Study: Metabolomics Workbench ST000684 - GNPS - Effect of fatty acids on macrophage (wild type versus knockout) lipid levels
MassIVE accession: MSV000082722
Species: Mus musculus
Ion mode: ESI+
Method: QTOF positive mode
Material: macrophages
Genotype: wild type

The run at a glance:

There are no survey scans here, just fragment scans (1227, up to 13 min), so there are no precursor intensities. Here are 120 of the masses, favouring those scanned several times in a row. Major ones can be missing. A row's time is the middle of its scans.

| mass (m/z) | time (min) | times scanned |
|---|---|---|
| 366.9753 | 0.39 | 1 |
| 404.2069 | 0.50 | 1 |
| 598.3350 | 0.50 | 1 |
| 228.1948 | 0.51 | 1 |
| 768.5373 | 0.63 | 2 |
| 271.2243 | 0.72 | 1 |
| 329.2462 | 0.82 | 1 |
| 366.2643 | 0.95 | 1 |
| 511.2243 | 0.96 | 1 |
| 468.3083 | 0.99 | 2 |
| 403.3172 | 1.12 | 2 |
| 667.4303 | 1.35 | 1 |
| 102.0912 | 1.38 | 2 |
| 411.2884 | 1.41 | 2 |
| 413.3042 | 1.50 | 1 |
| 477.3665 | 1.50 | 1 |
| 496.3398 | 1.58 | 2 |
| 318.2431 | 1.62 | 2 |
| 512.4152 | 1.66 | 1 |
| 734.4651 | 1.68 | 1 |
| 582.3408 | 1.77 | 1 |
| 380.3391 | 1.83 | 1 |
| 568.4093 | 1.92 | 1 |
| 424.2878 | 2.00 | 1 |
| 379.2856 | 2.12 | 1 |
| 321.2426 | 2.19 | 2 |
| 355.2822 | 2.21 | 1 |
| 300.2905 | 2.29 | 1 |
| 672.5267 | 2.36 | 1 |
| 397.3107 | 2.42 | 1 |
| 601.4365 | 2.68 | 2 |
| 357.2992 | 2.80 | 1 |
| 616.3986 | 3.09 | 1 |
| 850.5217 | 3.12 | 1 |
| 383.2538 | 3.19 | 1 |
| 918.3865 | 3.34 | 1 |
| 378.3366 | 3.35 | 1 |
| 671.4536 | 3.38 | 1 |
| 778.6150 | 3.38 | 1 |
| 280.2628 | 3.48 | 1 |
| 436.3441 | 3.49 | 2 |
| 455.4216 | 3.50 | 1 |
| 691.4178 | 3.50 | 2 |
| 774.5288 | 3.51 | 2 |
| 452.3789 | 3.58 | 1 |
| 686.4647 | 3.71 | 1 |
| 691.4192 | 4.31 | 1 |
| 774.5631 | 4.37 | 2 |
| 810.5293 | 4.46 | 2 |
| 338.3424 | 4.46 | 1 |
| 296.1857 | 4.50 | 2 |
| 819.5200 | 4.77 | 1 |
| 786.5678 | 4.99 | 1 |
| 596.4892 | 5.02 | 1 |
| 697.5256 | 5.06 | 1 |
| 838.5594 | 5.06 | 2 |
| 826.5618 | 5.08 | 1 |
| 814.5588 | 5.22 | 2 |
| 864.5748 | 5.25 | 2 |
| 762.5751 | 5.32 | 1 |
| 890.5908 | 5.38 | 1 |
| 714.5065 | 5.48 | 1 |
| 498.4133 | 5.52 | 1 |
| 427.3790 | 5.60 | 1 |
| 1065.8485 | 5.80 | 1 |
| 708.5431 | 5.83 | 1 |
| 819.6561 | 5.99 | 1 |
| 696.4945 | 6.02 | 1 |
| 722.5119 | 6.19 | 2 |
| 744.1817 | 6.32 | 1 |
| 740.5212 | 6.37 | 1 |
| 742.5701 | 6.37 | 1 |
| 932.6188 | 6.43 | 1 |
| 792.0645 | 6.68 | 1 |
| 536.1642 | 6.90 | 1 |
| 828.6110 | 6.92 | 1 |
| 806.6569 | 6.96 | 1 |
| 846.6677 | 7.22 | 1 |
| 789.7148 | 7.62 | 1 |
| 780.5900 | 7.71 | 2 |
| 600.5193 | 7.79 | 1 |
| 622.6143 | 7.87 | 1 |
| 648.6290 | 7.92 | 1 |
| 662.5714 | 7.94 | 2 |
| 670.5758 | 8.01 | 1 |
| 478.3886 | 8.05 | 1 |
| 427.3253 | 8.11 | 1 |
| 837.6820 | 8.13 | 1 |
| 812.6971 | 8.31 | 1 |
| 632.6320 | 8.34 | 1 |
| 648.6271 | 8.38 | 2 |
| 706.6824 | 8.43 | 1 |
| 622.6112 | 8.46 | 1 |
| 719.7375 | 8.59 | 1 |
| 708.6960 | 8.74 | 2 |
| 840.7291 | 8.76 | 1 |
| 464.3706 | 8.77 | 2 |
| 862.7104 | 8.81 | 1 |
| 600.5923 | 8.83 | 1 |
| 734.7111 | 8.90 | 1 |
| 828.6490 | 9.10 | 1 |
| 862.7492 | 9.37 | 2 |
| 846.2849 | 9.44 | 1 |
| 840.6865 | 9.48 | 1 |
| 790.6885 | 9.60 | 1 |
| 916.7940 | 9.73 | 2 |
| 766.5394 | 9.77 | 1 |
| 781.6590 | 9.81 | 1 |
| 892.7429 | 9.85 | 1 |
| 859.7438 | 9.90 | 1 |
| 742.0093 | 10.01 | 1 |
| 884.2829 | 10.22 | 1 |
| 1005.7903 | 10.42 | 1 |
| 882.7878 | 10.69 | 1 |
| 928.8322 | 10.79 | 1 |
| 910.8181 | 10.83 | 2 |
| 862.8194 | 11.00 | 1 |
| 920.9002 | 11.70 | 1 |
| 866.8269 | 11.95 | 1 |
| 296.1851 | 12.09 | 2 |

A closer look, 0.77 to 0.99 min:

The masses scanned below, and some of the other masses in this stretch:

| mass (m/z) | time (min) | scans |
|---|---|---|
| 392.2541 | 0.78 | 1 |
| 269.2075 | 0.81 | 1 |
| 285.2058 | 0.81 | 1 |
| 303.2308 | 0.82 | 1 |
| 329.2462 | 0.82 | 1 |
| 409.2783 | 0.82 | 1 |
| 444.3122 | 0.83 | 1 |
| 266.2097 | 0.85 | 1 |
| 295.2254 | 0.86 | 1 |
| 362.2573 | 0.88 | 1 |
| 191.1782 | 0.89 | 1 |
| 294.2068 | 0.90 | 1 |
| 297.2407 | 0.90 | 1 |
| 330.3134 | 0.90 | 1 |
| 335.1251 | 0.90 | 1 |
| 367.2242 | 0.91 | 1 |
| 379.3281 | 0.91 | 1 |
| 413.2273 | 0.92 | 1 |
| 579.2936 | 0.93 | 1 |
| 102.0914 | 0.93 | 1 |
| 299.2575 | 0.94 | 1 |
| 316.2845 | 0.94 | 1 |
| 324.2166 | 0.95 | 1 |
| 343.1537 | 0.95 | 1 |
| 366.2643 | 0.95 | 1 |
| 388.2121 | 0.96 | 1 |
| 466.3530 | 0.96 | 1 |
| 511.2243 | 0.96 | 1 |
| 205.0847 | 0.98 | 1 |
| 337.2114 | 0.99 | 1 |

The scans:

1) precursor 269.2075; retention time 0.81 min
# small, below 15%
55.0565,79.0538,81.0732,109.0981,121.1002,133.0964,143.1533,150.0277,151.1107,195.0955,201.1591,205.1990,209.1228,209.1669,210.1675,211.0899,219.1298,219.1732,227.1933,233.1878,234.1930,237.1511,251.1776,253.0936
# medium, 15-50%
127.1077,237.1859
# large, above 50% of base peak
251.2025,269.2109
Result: Unknown.

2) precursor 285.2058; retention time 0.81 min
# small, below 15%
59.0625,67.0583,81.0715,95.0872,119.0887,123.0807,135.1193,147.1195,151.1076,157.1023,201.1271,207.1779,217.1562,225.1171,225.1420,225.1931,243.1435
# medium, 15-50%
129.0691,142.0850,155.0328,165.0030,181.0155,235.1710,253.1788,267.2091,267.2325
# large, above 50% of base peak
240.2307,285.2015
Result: Neutral losses: CH4O to 253.1788.

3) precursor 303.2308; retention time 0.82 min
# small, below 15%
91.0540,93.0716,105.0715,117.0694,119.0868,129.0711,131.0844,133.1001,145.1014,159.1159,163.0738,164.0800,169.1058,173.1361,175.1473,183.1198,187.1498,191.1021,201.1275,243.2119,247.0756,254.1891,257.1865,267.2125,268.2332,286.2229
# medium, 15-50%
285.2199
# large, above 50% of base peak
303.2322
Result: Ion formula C20H31O2+; adduct and structure open.

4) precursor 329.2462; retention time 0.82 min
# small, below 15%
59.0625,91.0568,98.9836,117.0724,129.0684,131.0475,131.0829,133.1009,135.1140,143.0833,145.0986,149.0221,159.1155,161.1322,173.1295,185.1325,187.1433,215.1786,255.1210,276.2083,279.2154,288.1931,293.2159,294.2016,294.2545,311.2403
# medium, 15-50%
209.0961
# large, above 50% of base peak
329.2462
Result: Ion formula probably C22H33O2+.

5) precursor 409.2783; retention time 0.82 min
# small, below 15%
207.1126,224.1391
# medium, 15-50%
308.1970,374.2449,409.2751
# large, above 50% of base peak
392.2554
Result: Ion formula probably C21H37N4O4+.
Chance of each structure for C21H33N3O4 [M+NH4]+: CC(C)(C)C(=O)Nc1cc(NC(=O)C(C)(C)C)c(O)c(NC(=O)C(C)(C)C)c1 (in silico) 0.17; other 0.83
Peak assignments: 308.1970 C16H26N3O3+ loss of C5H11NO; 374.2449 C21H32N3O3+ loss of H2O + NH3; 392.2554 C21H34N3O4+ loss of NH3

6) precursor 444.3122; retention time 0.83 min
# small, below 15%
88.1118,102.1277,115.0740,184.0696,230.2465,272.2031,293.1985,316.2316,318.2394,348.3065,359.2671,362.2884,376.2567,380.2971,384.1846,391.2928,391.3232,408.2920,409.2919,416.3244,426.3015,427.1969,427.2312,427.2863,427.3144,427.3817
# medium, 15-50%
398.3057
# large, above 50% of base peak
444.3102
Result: Ion formula probably C27H42NO4+.
Peak assignments: 88.1118 C5H14N+; 102.1277 C6H16N+; 230.2465 C14H32NO+; 380.2971 C26H38NO+ loss of CH2O2 + H2O; 398.3057 C26H40NO2+ loss of CH2O2; 408.2920 C27H38NO2+ loss of 2 H2O; 426.3015 C27H40NO3+ loss of H2O; 427.2863 C27H39O4+ loss of NH3; 444.3102 C27H42NO4+ (precursor)

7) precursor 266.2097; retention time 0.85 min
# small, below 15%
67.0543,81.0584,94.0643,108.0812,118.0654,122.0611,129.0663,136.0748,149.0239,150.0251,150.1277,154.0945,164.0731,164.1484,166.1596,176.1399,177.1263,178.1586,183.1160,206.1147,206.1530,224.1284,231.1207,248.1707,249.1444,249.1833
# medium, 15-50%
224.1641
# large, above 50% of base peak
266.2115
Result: Ion formula C16H28NO2+; adduct and structure open.
Peak assignments: 67.0543 C5H7+ loss of C11H21NO2; 94.0643 C6H8N+ loss of C10H20O2; 108.0812 C7H10N+ loss of C9H18O2; 118.0654 C8H8N+; 122.0611 C7H8NO+ loss of C9H20O; 136.0748 C8H10NO+ loss of C8H18O; 150.1277 C10H16N+ loss of C6H12O2; 166.1596 C11H20N+ loss of C5H8O2; 177.1263 C12H17O+ loss of C4H11NO; 178.1586 C12H20N+ loss of C4H8O2; 206.1530 C13H20NO+ loss of C3H8O; 224.1641 C13H22NO2+ loss of C3H6; 249.1833 C16H25O2+ loss of NH3; 266.2115 C16H28NO2+ (precursor)

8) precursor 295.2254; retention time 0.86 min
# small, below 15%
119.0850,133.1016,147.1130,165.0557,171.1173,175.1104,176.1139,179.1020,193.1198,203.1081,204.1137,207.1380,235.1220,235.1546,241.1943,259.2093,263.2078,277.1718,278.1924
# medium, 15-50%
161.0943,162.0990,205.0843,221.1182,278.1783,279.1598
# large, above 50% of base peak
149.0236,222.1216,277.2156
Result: Neutral losses: H2O to 277.2156, 3 H2O to 241.1943. Low-mass fragments fit 133.1016 C10H13+, 119.0850 C9H11+.

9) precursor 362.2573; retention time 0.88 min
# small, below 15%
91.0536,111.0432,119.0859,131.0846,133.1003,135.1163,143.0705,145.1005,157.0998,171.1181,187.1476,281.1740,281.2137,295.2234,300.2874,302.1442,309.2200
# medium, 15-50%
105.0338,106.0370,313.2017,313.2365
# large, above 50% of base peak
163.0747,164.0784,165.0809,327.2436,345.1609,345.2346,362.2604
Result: Low-mass fragments fit 145.1005 C11H13+, 135.1163 C10H15+, 119.0859 C9H11+, 91.0536 C7H7+.

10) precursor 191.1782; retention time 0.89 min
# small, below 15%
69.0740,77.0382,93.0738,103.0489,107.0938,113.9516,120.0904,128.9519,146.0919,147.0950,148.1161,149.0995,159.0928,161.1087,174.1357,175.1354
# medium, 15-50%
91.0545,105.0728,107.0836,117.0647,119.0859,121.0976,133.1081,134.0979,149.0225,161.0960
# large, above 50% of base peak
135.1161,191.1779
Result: Ion formula probably C14H23+.

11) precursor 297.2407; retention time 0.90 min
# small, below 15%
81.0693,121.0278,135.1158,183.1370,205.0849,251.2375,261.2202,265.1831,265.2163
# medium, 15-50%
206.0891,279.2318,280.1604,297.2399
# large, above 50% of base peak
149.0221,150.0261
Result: Ion formula probably C18H33O3+. Another ion of the same compound would help confirm this.

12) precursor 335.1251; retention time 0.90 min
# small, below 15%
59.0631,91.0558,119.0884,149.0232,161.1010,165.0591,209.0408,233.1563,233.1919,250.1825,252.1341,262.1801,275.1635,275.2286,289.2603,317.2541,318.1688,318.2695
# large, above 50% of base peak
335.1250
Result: Ion formula C19H20NaO4+; adduct and structure open. Another ion of the same compound would help confirm this.

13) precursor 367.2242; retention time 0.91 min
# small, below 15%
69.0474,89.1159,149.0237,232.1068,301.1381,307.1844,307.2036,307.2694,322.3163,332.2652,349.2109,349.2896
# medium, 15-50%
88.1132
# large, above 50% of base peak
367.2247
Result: Ion formula probably C22H32NaO3+. Another ion of the same compound would help confirm this.

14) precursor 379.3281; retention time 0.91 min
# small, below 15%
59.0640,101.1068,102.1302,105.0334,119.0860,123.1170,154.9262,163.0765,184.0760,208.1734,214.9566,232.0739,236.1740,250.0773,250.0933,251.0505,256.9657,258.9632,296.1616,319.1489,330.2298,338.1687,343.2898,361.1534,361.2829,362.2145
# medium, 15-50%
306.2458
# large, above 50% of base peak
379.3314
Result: Low-mass fragments fit 123.1170 C9H15+, 119.0860 C9H11+, 101.1068 C5H13N2+.

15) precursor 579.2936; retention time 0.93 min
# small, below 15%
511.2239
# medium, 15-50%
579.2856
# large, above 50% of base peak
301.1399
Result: Ion formula probably C32H44NaO8+. A better scan would help confirm this.
Peak assignments: 301.1399 C16H22NaO4+; 579.2856 C32H44NaO8+ (precursor)

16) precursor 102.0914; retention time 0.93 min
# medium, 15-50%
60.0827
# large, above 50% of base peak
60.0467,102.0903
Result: Ion formula probably C5H12NO+.

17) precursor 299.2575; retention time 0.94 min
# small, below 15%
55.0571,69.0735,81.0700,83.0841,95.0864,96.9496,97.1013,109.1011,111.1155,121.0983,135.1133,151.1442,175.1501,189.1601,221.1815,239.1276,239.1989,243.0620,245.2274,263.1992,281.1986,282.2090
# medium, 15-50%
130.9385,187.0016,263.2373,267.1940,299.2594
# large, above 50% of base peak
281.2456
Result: Ion formula C18H35O3+; adduct and structure open.
Peak assignments: 81.0700 C6H9+; 95.0864 C7H11+; 97.1013 C7H13+; 109.1011 C8H13+ loss of C10H22O3; 239.1989 C15H27O2+ loss of C3H8O; 245.2274 C18H29+ loss of 3 H2O; 263.2373 C18H31O+ loss of 2 H2O; 281.2456 C18H33O2+ loss of H2O; 299.2594 C18H35O3+ (precursor)

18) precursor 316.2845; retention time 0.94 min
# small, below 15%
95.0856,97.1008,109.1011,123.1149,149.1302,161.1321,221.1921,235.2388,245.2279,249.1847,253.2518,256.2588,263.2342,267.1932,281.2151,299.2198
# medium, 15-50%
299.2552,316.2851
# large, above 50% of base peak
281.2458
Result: Ion formula probably C18H38NO3+. The call may need more than this one scan.
Chance of each structure for C18H34O3 [M+NH4]+: 10-Oxooctadecanoic acid, CCCCCCCCC(=O)CCCCCCCCC(=O)O 0.10; other 0.90
Peak assignments: 245.2279 C18H29+; 281.2458 C18H33O2+ loss of H2O + NH3; 316.2851 C18H38NO3+ (precursor)

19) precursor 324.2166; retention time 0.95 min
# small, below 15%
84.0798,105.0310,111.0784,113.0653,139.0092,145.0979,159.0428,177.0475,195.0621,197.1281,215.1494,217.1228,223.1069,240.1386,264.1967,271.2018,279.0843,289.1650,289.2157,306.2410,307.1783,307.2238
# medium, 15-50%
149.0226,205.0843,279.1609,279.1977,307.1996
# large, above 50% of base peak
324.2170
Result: Ion formula probably C18H30NO4+.

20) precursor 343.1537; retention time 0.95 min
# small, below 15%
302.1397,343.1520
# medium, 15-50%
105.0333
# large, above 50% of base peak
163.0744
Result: [M+H]+ of C20H22O5; best candidate, uncertain: Di(propylene glycol) dibenzoate, CC(COCC(C)OC(=O)c1ccccc1)OC(=O)c1ccccc1. Class: Benzene and substituted derivatives.
Chance of each structure for C20H22O5 [M+H]+: Di(propylene glycol) dibenzoate, CC(COCC(C)OC(=O)c1ccccc1)OC(=O)c1ccccc1 0.69; 2-(2-benzoyloxypropoxy)propyl benzoate, CC(COC(=O)c1ccccc1)OCC(C)OC(=O)c1ccccc1 0.09; 3-(3-benzoyloxypropoxy)propyl benzoate, O=C(OCCCOCCCOC(=O)c1ccccc1)c1ccccc1 0.08; 2-(1-benzoyloxypropan-2-yloxy)propyl benzoate, CC(COC(=O)c1ccccc1)OC(C)COC(=O)c1ccccc1 0.08; other 0.06
Peak assignments: 105.0333 C7H5O+; 163.0744 C10H11O2+ loss of C10H12O3; 343.1520 C20H23O5+ (precursor)

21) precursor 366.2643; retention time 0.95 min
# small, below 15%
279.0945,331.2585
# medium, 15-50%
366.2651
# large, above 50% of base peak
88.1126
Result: Ion formula probably C21H36NO4+.
Chance of each structure for C21H35NO4 [M+H]+: CCCCCCCCCCCCNC(Cc1ccc(O)c(O)c1)C(=O)O 0.05; other 0.95
Peak assignments: 88.1126 C5H14N+; 366.2651 C21H36NO4+ (precursor)

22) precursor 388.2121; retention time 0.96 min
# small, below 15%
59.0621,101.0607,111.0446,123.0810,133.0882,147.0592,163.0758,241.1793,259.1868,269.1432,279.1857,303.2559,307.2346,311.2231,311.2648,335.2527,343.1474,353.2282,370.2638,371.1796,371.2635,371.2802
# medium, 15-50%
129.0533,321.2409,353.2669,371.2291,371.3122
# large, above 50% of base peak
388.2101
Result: Ion formula probably C22H30NO5+.

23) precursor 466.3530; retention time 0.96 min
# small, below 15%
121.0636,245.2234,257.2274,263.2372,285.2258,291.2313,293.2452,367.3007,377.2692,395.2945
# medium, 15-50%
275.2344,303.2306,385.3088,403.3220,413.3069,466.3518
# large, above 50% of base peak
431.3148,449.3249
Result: C27H48NO5+; most likely C27H44O5 as [M+NH4]+. No structure assigned.
Peak assignments: 121.0636 C8H9O+; 257.2274 C19H29+; 291.2313 C19H31O2+ loss of C8H17NO3; 293.2452 C19H33O2+ loss of C8H15NO3; 303.2306 C20H31O2+ loss of C7H17NO3; 367.3007 C26H39O+; 385.3088 C26H41O2+; 395.2945 C27H39O2+; 403.3220 C26H43O3+ loss of CH5NO2; 413.3069 C27H41O3+ loss of 2 H2O + NH3; 431.3148 C27H43O4+ loss of H2O + NH3; 449.3249 C27H45O5+ loss of NH3; 466.3518 C27H48NO5+ (precursor)

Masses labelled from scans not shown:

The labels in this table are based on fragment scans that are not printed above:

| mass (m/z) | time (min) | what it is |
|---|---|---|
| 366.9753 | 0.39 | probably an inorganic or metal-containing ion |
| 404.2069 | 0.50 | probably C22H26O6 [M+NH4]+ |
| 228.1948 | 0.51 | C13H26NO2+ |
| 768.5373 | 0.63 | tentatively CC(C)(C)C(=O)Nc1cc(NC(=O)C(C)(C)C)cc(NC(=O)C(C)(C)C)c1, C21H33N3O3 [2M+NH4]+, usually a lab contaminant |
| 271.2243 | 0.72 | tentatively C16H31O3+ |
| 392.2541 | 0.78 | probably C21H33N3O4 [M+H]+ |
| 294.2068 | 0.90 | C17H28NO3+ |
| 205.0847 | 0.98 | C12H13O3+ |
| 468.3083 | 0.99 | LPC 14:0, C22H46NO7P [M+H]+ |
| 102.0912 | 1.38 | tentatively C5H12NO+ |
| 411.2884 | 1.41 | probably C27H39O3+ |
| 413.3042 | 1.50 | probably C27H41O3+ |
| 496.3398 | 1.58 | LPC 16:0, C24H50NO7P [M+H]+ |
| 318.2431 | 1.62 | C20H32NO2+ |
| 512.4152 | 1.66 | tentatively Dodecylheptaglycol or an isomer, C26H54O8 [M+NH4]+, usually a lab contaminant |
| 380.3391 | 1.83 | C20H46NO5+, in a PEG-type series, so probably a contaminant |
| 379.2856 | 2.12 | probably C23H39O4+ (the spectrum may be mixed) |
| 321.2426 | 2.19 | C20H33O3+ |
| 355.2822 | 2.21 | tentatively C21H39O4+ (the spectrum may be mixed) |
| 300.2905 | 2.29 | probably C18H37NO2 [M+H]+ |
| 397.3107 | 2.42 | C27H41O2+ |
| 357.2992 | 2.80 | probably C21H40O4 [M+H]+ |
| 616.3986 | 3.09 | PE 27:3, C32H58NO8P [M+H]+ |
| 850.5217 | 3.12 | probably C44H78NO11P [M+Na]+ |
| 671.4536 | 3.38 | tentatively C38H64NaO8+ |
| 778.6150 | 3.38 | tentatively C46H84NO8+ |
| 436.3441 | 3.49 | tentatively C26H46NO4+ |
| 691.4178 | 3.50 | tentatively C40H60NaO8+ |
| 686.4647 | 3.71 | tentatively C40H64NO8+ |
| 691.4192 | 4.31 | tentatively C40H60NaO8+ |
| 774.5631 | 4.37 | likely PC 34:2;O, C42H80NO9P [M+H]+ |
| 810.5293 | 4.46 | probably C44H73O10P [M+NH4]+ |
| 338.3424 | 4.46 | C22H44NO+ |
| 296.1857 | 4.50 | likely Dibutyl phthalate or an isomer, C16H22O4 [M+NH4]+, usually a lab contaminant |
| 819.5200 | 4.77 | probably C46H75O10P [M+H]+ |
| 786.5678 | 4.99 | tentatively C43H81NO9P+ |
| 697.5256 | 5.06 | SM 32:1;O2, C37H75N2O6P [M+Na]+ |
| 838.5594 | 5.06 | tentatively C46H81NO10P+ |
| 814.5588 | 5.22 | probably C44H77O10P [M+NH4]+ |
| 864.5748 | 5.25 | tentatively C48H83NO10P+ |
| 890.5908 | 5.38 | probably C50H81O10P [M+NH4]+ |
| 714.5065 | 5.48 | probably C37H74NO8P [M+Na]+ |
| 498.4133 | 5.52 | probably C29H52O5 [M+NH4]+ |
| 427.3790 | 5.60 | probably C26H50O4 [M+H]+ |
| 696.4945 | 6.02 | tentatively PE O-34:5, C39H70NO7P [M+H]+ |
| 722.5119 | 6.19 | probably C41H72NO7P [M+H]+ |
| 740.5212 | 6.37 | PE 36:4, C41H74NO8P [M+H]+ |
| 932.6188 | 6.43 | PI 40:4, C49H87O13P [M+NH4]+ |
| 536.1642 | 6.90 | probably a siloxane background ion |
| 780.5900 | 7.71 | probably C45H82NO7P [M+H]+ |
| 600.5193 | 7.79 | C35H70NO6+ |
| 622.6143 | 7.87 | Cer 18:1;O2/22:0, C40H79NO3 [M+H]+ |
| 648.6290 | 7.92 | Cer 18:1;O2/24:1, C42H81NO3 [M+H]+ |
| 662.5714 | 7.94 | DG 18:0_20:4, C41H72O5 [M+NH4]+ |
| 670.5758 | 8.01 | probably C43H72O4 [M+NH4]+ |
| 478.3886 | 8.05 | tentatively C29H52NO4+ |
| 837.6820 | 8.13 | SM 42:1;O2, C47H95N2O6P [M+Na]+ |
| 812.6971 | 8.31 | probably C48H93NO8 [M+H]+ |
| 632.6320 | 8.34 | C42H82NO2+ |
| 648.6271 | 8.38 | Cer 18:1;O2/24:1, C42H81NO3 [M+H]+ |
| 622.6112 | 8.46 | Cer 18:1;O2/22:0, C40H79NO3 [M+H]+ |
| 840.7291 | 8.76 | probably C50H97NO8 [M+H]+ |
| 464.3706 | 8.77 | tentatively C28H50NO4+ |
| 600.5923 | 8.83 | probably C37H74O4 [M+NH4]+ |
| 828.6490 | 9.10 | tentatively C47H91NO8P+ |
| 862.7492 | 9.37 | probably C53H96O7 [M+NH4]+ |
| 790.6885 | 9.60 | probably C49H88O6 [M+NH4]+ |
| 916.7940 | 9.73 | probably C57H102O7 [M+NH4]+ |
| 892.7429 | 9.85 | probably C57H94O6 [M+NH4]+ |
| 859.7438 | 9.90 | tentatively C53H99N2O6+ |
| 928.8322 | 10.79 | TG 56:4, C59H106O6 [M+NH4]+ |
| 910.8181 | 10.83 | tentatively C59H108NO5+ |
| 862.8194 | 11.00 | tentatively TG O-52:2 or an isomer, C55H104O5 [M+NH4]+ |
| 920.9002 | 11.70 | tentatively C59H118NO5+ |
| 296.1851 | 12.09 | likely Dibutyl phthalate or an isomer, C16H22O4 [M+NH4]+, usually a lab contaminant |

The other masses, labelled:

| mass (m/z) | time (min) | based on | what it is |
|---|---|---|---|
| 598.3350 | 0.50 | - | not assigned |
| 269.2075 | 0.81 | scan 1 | not assigned |
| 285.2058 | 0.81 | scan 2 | not assigned |
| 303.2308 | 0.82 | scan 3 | probably C20H31O2+ |
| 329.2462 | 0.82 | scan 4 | tentatively C22H33O2+ |
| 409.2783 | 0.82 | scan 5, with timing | probably [M+NH4]+ of the molecule that gives 392.2541 (C21H33N3O4) |
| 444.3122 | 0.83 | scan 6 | tentatively C27H42NO4+ |
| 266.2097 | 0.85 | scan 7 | C16H28NO2+ |
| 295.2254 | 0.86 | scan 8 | not assigned |
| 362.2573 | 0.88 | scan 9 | not assigned |
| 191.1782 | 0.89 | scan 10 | tentatively C14H23+ |
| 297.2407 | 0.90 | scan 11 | tentatively C18H33O3+ |
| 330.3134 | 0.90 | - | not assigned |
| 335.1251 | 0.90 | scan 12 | probably C19H20NaO4+ |
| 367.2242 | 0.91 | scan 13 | tentatively C22H32NaO3+ |
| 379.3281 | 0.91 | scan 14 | not assigned |
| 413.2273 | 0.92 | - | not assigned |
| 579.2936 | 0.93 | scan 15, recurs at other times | tentatively C32H44NaO8+ (perhaps background, or a peak's tail) |
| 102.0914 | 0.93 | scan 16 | tentatively C5H12NO+ |
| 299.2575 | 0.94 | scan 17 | C18H35O3+ |
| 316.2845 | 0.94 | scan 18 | tentatively C18H38NO3+ |
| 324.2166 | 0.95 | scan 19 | tentatively C18H30NO4+ |
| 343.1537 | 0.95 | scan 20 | tentatively Di(propylene glycol) dibenzoate, C20H22O5 [M+H]+, usually a lab contaminant |
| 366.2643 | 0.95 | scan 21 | tentatively C21H36NO4+ |
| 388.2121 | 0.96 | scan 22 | tentatively C22H30NO5+ |
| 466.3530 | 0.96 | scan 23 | probably C27H44O5 [M+NH4]+ |
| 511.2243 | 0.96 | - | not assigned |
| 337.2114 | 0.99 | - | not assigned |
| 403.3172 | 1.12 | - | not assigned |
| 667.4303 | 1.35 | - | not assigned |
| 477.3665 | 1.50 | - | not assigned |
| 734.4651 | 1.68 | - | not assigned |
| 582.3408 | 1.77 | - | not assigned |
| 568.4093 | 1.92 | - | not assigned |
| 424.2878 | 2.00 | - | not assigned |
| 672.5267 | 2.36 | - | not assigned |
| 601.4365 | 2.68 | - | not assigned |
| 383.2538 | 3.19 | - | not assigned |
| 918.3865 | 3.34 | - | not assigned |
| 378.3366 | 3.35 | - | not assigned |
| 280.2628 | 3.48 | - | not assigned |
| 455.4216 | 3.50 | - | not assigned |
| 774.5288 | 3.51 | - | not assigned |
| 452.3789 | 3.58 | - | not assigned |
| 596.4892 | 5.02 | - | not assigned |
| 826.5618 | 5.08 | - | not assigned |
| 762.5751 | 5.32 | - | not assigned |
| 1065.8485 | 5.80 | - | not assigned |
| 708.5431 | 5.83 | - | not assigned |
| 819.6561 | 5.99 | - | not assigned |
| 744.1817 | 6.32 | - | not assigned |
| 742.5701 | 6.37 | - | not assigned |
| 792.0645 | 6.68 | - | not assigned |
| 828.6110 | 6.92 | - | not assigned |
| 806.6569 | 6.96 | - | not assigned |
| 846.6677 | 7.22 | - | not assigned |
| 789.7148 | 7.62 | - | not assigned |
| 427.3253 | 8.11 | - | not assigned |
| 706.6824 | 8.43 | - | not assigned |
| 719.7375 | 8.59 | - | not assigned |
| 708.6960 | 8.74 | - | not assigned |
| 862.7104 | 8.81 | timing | probably [M+Na]+ of the molecule that gives 840.7291 (C50H97NO8) |
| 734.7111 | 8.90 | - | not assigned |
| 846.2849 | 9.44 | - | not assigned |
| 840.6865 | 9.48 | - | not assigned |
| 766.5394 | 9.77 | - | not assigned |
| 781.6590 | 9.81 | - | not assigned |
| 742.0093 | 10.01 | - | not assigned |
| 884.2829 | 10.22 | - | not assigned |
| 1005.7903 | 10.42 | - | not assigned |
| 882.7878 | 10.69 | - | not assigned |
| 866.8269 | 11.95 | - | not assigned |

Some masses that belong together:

- At 0.78 min, 2 masses probably come from one molecule, C21H33N3O4: 392.2541 [M+H]+ and 409.2783 [M+NH4]+.
- At 8.76 min, 2 masses probably come from one molecule, C50H97NO8: 840.7291 [M+H]+ and 862.7104 [M+Na]+.